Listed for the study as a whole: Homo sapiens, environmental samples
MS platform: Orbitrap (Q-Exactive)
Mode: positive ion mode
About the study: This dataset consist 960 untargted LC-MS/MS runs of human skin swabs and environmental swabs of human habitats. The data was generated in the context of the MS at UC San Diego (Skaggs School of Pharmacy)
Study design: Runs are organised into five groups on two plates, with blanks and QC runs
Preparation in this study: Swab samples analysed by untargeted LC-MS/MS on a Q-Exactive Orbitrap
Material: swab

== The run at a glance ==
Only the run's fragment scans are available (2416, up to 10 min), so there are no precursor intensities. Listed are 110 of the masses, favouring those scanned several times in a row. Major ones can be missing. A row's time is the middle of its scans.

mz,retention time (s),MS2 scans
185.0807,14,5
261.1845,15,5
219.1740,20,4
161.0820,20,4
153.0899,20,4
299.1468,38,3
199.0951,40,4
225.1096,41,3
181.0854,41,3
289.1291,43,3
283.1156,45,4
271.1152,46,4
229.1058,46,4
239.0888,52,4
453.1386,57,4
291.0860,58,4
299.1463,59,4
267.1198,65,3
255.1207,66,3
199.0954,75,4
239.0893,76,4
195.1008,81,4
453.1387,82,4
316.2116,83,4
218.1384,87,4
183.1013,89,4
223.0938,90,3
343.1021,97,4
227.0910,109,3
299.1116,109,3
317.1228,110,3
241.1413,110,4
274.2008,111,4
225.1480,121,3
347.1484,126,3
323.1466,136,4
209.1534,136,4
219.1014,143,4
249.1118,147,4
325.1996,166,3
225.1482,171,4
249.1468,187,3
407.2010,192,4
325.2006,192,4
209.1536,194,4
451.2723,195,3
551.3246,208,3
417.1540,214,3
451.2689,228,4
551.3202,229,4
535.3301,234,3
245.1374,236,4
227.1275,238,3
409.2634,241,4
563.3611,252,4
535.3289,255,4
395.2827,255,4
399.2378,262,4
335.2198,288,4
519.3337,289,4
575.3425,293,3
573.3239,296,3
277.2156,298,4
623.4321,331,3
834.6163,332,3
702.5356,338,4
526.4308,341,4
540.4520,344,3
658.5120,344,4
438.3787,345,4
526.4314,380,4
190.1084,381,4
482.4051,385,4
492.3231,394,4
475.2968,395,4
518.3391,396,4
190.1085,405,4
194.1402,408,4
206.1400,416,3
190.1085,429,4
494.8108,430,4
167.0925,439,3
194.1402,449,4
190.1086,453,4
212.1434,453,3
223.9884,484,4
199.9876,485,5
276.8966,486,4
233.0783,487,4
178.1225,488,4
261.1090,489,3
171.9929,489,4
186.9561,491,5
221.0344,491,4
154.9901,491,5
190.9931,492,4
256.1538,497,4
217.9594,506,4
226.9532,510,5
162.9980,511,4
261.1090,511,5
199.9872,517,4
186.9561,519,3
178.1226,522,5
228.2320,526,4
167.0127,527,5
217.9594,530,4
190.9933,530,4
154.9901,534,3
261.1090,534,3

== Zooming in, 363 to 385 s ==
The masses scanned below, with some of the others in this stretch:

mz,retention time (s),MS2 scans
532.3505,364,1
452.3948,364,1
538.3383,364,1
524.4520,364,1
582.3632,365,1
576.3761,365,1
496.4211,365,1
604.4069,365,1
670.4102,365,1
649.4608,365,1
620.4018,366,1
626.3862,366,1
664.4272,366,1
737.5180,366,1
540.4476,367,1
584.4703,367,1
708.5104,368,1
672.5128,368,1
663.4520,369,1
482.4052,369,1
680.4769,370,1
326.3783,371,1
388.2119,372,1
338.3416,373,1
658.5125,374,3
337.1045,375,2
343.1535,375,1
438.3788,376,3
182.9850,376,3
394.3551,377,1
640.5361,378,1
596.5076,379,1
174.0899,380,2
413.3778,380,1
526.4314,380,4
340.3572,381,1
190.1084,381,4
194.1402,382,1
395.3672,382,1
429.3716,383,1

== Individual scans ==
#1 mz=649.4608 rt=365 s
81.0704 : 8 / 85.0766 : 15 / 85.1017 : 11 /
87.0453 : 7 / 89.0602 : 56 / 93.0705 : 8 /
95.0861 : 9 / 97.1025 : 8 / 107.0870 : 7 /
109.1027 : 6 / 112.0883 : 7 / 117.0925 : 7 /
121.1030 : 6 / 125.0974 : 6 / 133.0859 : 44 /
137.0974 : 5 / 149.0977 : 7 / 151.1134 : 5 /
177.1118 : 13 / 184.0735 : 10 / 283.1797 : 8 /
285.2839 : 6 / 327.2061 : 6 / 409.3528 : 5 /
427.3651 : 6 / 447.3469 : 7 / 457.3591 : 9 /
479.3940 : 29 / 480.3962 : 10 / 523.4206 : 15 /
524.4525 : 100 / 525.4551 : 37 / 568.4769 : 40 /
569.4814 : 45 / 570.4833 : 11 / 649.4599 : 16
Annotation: Small ions: 95.0861 C7H11+, 93.0705 C7H9+, 89.0602 C4H9O2+, 85.1017 C6H13+, 85.0766 C4H9N2+, 81.0704 C6H9+.

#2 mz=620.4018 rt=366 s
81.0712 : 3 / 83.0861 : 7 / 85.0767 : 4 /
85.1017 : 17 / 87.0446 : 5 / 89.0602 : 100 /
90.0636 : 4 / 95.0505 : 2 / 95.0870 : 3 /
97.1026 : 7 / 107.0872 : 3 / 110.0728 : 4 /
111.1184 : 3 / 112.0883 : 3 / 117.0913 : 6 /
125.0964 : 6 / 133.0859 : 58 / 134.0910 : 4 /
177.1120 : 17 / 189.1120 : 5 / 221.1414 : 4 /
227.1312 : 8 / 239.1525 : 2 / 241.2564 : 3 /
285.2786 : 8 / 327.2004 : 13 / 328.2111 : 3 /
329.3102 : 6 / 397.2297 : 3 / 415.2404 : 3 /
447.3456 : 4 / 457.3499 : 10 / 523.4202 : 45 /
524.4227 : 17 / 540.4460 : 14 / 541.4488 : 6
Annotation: Likely CCCCCCCCCCCCCCOCCOCCOCCOCCOCCOCCOCCOS(=O)(=O)O or a close isomer (C28H58O11S, [M+NH4]+). Confidence 0.70. Class: Organic sulfuric acids and derivatives.
Peaks:
  523.4202 = C28H59O8+ (H3NO3S lost)
  285.2786 = C18H37O2+
  189.1120 = C9H17O4+
  177.1120 = C8H17O4+
  117.0913 = C6H13O2+
  89.0602 = C4H9O2+
  87.0446 = C4H7O2+
  85.1017 = C6H13+
  83.0861 = C6H11+

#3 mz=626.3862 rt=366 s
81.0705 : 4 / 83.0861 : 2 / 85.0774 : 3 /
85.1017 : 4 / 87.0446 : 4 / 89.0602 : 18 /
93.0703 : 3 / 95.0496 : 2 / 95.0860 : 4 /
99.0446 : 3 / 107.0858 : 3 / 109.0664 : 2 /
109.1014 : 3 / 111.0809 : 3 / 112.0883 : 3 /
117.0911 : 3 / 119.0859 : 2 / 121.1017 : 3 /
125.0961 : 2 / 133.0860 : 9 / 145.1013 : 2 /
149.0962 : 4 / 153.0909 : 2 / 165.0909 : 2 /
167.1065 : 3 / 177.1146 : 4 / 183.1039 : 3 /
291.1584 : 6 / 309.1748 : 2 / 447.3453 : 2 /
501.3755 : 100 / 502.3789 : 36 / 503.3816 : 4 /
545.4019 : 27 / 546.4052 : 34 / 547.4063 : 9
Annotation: Small ions: 89.0602 C4H9O2+.

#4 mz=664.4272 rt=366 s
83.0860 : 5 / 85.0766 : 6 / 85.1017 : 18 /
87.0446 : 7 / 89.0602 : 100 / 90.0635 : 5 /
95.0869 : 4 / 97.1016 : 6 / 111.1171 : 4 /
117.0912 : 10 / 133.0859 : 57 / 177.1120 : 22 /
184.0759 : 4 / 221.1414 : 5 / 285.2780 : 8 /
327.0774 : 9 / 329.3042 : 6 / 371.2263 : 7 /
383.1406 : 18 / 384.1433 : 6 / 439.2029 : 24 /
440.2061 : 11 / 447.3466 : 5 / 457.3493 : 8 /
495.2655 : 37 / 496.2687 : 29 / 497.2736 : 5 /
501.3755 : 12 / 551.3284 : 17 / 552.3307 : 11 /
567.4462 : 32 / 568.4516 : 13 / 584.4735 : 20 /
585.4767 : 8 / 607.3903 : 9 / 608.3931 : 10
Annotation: Likely formula C30H62O12S ([M+NH4]+, ion C30H66NO12S+). Confidence 0.89. Class: Organic sulfuric acids and derivatives.
Peaks:
  567.4462 = C30H63O9+ (H3NO3S lost)
  371.2263 = C16H35O9+
  329.3042 = C20H41O3+
  285.2780 = C18H37O2+
  184.0759 = C12H10NO+
  177.1120 = C8H17O4+
  117.0912 = C6H13O2+
  111.1171 = C8H15+
  97.1016 = C7H13+
  89.0602 = C4H9O2+
  87.0446 = C4H7O2+
  85.1017 = C6H13+
  83.0860 = C6H11+
Candidates for C30H62O12S [M+NH4]+, with the chance of each:
  CCCCCCCCCCCCCCOCCOCCOCCOCCOCCOCCOCCOCCOS(=O)(=O)O (50%)
  none of these (50%)

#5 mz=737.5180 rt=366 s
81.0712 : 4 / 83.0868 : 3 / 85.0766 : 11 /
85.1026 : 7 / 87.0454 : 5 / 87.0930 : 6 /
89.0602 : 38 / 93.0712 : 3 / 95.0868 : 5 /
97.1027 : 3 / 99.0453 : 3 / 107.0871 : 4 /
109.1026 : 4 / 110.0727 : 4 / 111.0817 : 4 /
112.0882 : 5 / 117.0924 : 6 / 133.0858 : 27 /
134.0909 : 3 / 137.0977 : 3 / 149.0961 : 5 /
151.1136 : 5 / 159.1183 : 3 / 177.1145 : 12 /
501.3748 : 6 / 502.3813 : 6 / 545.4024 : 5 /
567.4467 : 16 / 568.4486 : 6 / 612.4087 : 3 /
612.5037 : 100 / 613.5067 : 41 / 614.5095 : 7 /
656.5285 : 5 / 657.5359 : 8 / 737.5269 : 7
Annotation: Small ions: 89.0602 C4H9O2+, 85.0766 C4H9N2+.

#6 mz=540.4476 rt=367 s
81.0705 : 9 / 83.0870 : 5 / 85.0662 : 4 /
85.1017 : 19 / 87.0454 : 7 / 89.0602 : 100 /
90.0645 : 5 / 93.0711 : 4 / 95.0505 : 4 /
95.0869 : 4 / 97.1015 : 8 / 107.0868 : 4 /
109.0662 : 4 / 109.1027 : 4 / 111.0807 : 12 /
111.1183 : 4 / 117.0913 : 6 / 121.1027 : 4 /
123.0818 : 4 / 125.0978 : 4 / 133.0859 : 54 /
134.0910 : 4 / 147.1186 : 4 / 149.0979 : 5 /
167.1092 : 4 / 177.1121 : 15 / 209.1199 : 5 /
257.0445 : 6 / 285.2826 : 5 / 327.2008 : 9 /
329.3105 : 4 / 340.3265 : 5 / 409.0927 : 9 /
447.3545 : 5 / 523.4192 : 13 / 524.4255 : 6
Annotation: Best ion formula, uncertain: C28H62NO8+. Confidence 0.58.
Peaks:
  523.4192 = C28H59O8+ (NH3 lost)
  327.2008 = C14H31O8+
  117.0913 = C6H13O2+
  111.0807 = C7H11O+
  97.1015 = C7H13+
  85.1017 = C6H13+
  81.0705 = C6H9+
Candidates for C28H58O8 [M+NH4]+, with the chance of each:
  CCCCCCCCCCCCCCOCCOCCOCCOCCOCCOCCOCCO (38%)
  none of these (62%)

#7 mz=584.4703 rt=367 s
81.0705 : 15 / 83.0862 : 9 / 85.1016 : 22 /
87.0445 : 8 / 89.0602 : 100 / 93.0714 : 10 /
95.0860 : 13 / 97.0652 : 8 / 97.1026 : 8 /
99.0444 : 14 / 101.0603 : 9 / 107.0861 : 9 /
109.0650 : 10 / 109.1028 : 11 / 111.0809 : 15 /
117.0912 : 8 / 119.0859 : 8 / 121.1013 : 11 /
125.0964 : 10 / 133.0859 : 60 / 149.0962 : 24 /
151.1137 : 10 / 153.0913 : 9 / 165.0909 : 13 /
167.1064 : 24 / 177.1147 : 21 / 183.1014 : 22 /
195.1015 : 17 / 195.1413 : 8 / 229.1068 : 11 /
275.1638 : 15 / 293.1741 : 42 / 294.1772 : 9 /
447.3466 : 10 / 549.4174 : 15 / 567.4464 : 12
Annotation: The ion is C30H66NO9+. Confidence 0.90. Class: Organooxygen compounds. A better scan would help confirm this.
Peaks:
  567.4464 = C30H63O9+ (NH3 lost)
  293.1741 = C17H25O4+
  275.1638 = C17H23O3+
  229.1068 = C11H17O5+
  195.1015 = C11H15O3+
  183.1014 = C10H15O3+
  177.1147 = C11H15NO+•
  167.1064 = C10H15O2+
  165.0909 = C10H13O2+
  119.0859 = C9H11+
  117.0912 = C6H13O2+
  111.0809 = C7H11O+
  109.0650 = C7H9O+
  107.0861 = C8H11+
  101.0603 = C5H9O2+
  99.0444 = C5H7O2+
  97.0652 = C6H9O+
  95.0860 = C7H11+
  89.0602 = C4H9O2+
  87.0445 = C4H7O2+
  85.1016 = C6H13+
  83.0862 = C6H11+
  81.0705 = C6H9+

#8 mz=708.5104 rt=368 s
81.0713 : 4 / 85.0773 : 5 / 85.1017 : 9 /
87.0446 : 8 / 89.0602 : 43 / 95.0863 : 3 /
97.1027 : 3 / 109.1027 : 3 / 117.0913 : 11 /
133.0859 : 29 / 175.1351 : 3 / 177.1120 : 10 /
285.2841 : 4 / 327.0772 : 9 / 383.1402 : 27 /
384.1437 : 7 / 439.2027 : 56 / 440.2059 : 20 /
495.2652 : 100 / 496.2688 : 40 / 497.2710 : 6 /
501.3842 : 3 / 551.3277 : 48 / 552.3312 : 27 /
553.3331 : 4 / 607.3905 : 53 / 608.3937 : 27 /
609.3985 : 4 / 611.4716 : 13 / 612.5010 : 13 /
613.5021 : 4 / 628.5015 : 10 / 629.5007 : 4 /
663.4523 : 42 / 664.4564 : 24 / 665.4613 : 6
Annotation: Mass differences fit C2H7N to 663.4523. Small ions: 117.0913 C6H13O2+, 89.0602 C4H9O2+, 87.0446 C4H7O2+, 85.1017 C6H13+.

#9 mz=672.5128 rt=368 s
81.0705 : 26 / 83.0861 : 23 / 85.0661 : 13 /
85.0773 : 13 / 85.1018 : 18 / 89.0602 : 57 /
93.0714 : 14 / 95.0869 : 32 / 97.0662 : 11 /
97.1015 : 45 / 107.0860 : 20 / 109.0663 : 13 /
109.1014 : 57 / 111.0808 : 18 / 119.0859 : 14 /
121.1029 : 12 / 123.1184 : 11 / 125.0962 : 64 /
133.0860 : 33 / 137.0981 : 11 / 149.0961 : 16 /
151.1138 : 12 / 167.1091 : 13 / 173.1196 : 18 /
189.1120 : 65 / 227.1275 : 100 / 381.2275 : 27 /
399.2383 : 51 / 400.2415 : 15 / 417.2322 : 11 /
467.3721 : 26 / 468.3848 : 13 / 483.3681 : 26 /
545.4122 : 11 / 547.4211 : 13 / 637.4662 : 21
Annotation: Small ions: 119.0859 C9H11+, 111.0808 C7H11O+, 109.1014 C8H13+, 107.0860 C8H11+, 97.1015 C7H13+, 89.0602 C4H9O2+, 85.1018 C6H13+, 83.0861 C6H11+, 81.0705 C6H9+.

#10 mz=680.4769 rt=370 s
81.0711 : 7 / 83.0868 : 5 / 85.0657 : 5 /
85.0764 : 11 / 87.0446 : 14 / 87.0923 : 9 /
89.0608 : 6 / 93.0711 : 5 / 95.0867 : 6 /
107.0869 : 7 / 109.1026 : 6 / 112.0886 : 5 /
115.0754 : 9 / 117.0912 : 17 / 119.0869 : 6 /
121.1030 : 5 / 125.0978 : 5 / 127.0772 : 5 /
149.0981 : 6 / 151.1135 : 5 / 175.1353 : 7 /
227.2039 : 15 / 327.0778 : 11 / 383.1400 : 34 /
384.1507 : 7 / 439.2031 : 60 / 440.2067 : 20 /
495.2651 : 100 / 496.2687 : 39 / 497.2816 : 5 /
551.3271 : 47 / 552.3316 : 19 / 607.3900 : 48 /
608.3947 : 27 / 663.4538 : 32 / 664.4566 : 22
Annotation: Likely Tris(2,4-di-tert-butylphenyl)phosphate, CC(C)(C)c1ccc(OP(=O)(Oc2ccc(C(C)(C)C)cc2C(C)(C)C)Oc2ccc(C(C)(C)C)cc2C(C)(C)C)c(C(C)(C)C)c1 (C42H63O4P, [M+NH4]+). Confidence 0.82. Class: Organic phosphoric acids and derivatives.
Peaks:
  663.4538 = C42H64O4P+ (NH3 lost)
  607.3900 = C38H56O4P+ (C4H11N lost)
  551.3271 = C34H48O4P+
  497.2816 = C30H42O4P+
  495.2651 = C30H40O4P+
  439.2031 = C26H32O4P+
  383.1400 = C22H24O4P+
  327.0778 = C18H16O4P+
  85.0657 = C5H9O+
Candidates for C42H63O4P [M+NH4]+, with the chance of each:
  Tris(2,4-di-tert-butylphenyl)phosphate, CC(C)(C)c1ccc(OP(=O)(Oc2ccc(C(C)(C)C)cc2C(C)(C)C)Oc2ccc(C(C)(C)C)cc2C(C)(C)C)c(C(C)(C)C)c1 (82%)
  none of these (18%)

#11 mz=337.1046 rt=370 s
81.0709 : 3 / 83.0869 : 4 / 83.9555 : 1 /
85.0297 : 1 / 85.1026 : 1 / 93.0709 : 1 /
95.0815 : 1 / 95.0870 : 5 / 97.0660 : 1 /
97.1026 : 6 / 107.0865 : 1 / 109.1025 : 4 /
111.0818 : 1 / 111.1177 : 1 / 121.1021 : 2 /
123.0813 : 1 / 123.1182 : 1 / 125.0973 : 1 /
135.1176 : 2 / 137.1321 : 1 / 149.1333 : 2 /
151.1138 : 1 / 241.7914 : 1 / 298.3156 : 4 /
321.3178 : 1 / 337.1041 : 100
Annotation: The ion is C18H18NaO5+. This ion alone may not settle the call.

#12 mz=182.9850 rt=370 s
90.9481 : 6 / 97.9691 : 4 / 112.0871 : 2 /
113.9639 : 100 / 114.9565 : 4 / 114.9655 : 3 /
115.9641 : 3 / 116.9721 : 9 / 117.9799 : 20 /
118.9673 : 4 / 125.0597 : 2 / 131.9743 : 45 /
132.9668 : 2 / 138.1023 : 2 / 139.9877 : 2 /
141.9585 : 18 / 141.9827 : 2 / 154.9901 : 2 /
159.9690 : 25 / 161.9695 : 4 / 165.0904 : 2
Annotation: Reads as inorganic or metal-containing ion. Confidence 0.80.

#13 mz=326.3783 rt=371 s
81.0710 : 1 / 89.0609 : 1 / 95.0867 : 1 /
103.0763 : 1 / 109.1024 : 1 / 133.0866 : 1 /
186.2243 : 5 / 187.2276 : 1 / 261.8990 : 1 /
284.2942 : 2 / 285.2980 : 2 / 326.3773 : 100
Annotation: Best ion formula, uncertain: C22H48N+.

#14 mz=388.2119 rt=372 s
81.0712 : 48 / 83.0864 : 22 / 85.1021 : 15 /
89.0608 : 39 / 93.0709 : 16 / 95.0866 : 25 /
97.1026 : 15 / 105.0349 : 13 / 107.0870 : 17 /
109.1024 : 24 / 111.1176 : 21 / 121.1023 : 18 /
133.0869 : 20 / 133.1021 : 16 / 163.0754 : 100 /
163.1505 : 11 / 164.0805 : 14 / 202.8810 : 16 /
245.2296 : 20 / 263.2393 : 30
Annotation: Best ion formula, uncertain: C22H30NO5+. A better scan would help confirm this.

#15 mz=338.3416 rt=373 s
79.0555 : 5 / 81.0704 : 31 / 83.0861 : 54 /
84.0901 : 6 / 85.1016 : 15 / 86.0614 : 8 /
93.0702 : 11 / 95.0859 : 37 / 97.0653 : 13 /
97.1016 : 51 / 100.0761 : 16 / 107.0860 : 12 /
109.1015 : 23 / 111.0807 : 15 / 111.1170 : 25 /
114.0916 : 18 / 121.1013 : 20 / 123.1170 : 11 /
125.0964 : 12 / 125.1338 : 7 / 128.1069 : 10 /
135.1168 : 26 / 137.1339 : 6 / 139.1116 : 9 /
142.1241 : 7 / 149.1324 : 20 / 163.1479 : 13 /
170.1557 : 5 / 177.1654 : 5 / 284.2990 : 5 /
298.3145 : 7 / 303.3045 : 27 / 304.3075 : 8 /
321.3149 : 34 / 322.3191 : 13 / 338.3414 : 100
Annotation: Likely formula C22H43NO ([M+H]+, ion C22H44NO+). Confidence 0.97. Class: Fatty Acyls.
Peaks:
  338.3414 = C22H44NO+ (precursor)
  321.3149 = C22H41O+ (NH3 lost)
  303.3045 = C22H39+ (H2O + NH3 lost)
  163.1479 = C12H19+
  149.1324 = C11H17+
  139.1116 = C9H15O+
  135.1168 = C10H15+
  128.1069 = C7H14NO+
  123.1170 = C9H15+
  114.0916 = C6H12NO+
  111.1170 = C8H15+
  111.0807 = C7H11O+
  109.1015 = C8H13+
  107.0860 = C8H11+
  100.0761 = C5H10NO+
  97.1016 = C7H13+
  97.0653 = C6H9O+
  95.0859 = C7H11+
  93.0702 = C7H9+
  85.1016 = C6H13+
  83.0861 = C6H11+
  81.0704 = C6H9+

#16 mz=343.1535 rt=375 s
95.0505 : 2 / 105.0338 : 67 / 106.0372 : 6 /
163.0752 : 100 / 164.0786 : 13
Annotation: [M+H]+ of C20H22O5; best candidate, uncertain: Di(propylene glycol) dibenzoate, CC(COCC(C)OC(=O)c1ccccc1)OC(=O)c1ccccc1. Confidence 0.61. Class: Benzene and substituted derivatives.
Peaks:
  163.0752 = C10H11O2+
  105.0338 = C7H5O+
Candidates for C20H22O5 [M+H]+, with the chance of each:
  Di(propylene glycol) dibenzoate, CC(COCC(C)OC(=O)c1ccccc1)OC(=O)c1ccccc1 (61%)
  2-(2-benzoyloxypropoxy)propyl benzoate, CC(COC(=O)c1ccccc1)OCC(C)OC(=O)c1ccccc1 (11%)
  3-(3-benzoyloxypropoxy)propyl benzoate, O=C(OCCCOCCCOC(=O)c1ccccc1)c1ccccc1 (10%)
  2-(1-benzoyloxypropan-2-yloxy)propyl benzoate, CC(COC(=O)c1ccccc1)OC(C)COC(=O)c1ccccc1 (9%)
  none of these (9%)

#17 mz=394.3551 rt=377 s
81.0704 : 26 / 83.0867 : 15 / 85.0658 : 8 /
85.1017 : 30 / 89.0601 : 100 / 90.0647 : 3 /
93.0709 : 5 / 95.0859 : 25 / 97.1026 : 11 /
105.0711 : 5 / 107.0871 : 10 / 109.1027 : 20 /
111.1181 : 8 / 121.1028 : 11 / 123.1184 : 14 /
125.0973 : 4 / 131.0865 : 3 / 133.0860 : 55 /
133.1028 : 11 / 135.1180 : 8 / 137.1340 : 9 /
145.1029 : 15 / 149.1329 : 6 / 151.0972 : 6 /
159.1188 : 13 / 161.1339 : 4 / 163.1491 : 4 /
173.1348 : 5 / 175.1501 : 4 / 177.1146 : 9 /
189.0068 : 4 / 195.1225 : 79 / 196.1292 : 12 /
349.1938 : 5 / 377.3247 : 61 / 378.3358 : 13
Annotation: Small ions: 149.1329 C11H17+, 95.0859 C7H11+, 89.0601 C4H9O2+, 85.1017 C6H13+, 81.0704 C6H9+.

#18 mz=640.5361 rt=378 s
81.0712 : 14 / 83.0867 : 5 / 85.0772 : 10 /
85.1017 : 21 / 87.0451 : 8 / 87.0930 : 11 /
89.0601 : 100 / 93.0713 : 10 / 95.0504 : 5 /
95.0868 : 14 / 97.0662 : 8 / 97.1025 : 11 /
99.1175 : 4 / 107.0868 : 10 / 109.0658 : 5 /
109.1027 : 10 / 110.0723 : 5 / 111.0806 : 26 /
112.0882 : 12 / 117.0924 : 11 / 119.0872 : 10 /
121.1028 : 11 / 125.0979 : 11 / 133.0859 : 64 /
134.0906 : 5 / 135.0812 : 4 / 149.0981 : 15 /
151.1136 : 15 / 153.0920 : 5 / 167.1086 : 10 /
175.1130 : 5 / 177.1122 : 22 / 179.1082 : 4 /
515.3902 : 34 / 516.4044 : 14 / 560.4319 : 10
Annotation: Likely formula C34H70O9 ([M+NH4]+, ion C34H74NO9+). Confidence 0.75. Class: Organooxygen compounds.
Peaks:
  111.0806 = C7H11O+
  99.1175 = C7H15+
  85.1017 = C6H13+
Candidates for C34H70O9 [M+NH4]+, with the chance of each:
  CCCCCCCCCCCCCCCCCCOCCOCCOCCOCCOCCOCCOCCOCCO (48%)
  none of these (52%)

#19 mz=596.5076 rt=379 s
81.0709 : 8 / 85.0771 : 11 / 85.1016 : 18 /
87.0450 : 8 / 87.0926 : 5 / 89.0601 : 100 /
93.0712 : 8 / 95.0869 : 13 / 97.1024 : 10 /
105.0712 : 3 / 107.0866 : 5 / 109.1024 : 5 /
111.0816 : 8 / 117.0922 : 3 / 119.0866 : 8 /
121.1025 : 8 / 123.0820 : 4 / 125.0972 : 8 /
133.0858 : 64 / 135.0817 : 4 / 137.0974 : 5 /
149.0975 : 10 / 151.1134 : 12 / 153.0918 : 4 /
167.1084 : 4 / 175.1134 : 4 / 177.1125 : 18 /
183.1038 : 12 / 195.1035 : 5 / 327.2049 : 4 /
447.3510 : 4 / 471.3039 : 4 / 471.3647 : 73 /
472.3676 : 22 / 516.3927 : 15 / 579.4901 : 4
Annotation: [M+NH4]+ of C32H66O8; a weak lead is CCCCCCCCCCCCCCCCCCOCCOCCOCCOCCOCCOCCOCCO or something close to it. A better scan would help confirm this. Confidence 0.61.
Peaks:
  87.0450 = C4H7O2+
  85.1016 = C6H13+

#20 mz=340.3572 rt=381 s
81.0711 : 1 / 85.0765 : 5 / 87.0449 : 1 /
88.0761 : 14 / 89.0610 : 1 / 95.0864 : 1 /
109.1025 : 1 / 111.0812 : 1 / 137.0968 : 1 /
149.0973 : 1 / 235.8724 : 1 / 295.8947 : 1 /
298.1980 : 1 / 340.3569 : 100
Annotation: Best ion formula, uncertain: C22H46NO+. A better scan would help confirm this. Confidence 0.73.
Peaks:
  340.3569 = C22H46NO+ (precursor)
  111.0812 = C7H11O+
  95.0864 = C7H11+
  88.0761 = C4H10NO+
Candidates for C22H45NO [M+H]+, with the chance of each:
  Docosanamide, CCCCCCCCCCCCCCCCCCCCCC(N)=O (9%)
  4-octadecylmorpholine, CCCCCCCCCCCCCCCCCCN1CCOCC1 (4%)
  none of these (87%)

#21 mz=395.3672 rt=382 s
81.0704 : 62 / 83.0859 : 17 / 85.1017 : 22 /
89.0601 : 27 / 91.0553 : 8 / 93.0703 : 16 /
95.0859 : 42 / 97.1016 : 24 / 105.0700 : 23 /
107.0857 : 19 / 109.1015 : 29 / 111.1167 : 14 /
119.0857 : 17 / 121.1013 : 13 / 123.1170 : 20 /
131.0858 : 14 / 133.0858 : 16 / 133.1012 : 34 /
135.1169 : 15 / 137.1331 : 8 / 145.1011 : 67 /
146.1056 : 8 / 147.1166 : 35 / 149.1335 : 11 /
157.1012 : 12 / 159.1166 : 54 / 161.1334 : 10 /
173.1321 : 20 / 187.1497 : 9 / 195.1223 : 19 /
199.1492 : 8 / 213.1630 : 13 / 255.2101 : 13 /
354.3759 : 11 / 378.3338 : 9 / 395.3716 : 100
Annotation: Small ions: 173.1321 C13H17+, 159.1166 C12H15+, 157.1012 C12H13+, 147.1166 C11H15+, 145.1011 C11H13+, 137.1331 C10H17+, 135.1169 C10H15+, 131.0858 C10H11+, 123.1170 C9H15+, 119.0857 C9H11+, 111.1167 C8H15+, 109.1015 C8H13+, 107.0857 C8H11+, 105.0700 C8H9+, 97.1016 C7H13+, 95.0859 C7H11+, 93.0703 C7H9+, 89.0601 C4H9O2+, 85.1017 C6H13+, 83.0859 C6H11+, 81.0704 C6H9+.

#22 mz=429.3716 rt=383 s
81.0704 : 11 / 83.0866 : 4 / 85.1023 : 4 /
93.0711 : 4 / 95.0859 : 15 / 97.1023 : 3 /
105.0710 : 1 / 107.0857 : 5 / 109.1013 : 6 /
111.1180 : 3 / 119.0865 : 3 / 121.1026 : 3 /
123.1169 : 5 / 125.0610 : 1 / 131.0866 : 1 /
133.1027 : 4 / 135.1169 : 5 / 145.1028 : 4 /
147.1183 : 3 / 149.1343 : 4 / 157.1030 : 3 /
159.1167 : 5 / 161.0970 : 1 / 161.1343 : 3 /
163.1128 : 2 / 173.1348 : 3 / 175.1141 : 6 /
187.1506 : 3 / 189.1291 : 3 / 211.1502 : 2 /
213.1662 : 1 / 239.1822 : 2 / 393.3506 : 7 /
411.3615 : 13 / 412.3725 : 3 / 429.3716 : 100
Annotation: [M+H]+ of C29H48O2; a weak lead is CCC(CCC(C)C1CCC2C3C(=O)C=C4CC(O)CCC4(C)C3CCC12C)C(C)C or something close to it. Confidence 0.50. Class: Steroids and steroid derivatives.
Peaks:
  429.3716 = C29H49O2+ (precursor)
  411.3615 = C29H47O+ (H2O lost)
  393.3506 = C29H45+ (2 H2O lost)
  161.0970 = C11H13O+
  159.1167 = C12H15+
  135.1169 = C10H15+
  123.1169 = C9H15+
  119.0865 = C9H11+
  109.1013 = C8H13+
  107.0857 = C8H11+
  95.0859 = C7H11+
  81.0704 = C6H9+
Candidates for C29H48O2 [M+H]+, with the chance of each:
  CCC(CCC(C)C1CCC2C3C(=O)C=C4CC(O)CCC4(C)C3CCC12C)C(C)C (24%)
  6alpha-hydroxystigmast-4-en-3-one, CCC(CCC(C)C1CCC2C3CC(O)C4=CC(=O)CCC4(C)C3CCC12C)C(C)C (10%)
  CCC(CCC(C)C1CCC2C3C(C=O)=C4CC(O)CCC4(C)C3CCC12C)C(C)C (5%)
  none of these (61%)

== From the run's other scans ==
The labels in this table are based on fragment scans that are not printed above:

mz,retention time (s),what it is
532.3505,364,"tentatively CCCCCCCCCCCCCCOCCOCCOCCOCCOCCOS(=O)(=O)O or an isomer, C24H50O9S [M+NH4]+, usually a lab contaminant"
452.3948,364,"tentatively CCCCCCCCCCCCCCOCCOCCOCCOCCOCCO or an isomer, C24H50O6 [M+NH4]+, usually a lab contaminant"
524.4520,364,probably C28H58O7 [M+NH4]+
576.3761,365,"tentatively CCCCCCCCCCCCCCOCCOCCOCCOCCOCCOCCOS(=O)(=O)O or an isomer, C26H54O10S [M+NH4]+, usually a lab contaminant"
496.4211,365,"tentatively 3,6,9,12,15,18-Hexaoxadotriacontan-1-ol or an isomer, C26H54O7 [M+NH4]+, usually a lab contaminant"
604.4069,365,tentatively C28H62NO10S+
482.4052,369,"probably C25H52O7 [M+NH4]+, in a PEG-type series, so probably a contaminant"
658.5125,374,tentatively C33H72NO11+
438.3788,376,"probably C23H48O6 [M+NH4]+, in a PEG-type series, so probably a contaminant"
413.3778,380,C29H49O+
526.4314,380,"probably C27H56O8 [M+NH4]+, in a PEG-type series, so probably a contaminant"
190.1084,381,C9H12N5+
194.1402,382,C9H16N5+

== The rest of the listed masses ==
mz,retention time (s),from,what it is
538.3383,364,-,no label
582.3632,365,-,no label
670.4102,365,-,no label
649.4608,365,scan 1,no label
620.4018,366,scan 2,"likely CCCCCCCCCCCCCCOCCOCCOCCOCCOCCOCCOCCOS(=O)(=O)O or an isomer, C28H58O11S [M+NH4]+, usually a lab contaminant"
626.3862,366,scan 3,no label
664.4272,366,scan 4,"probably C30H62O12S [M+NH4]+, in a PEG-type series, so probably a contaminant"
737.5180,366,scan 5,no label
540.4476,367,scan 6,"tentatively C28H62NO8+, in a PEG-type series, so probably a contaminant"
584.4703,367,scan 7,probably C30H66NO9+
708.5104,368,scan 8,no label
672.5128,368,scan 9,no label
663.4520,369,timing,"probably [M+H]+ of the molecule that gives 680.4769 (likely Tris(2,4-di-tert-butylphenyl)phosphate), usually a lab contaminant"
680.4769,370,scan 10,"likely Tris(2,4-di-tert-butylphenyl)phosphate, C42H63O4P [M+NH4]+, usually a lab contaminant"
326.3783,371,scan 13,tentatively C22H48N+
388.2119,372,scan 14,tentatively C22H30NO5+
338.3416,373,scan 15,probably C22H43NO [M+H]+
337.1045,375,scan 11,probably C18H18NaO5+
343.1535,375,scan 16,"tentatively Di(propylene glycol) dibenzoate, C20H22O5 [M+H]+, usually a lab contaminant"
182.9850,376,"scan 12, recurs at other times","probably an inorganic or metal-containing ion (perhaps background, or a peak's tail)"
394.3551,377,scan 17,no label
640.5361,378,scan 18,probably C34H70O9 [M+NH4]+
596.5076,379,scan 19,"tentatively CCCCCCCCCCCCCCCCCCOCCOCCOCCOCCOCCOCCOCCO or an isomer, C32H66O8 [M+NH4]+, usually a lab contaminant"
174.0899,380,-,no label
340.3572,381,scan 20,tentatively C22H46NO+
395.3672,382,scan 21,no label
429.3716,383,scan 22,"tentatively CCC(CCC(C)C1CCC2C3C(=O)C=C4CC(O)CCC4(C)C3CCC12C)C(C)C or an isomer, C29H48O2 [M+H]+"

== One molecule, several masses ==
- At 370 s, 2 masses probably come from one molecule, likely Tris(2,4-di-tert-butylphenyl)phosphate (C42H63O4P), usually a lab contaminant: 680.4769 [M+NH4]+ and 663.4520 [M+H]+.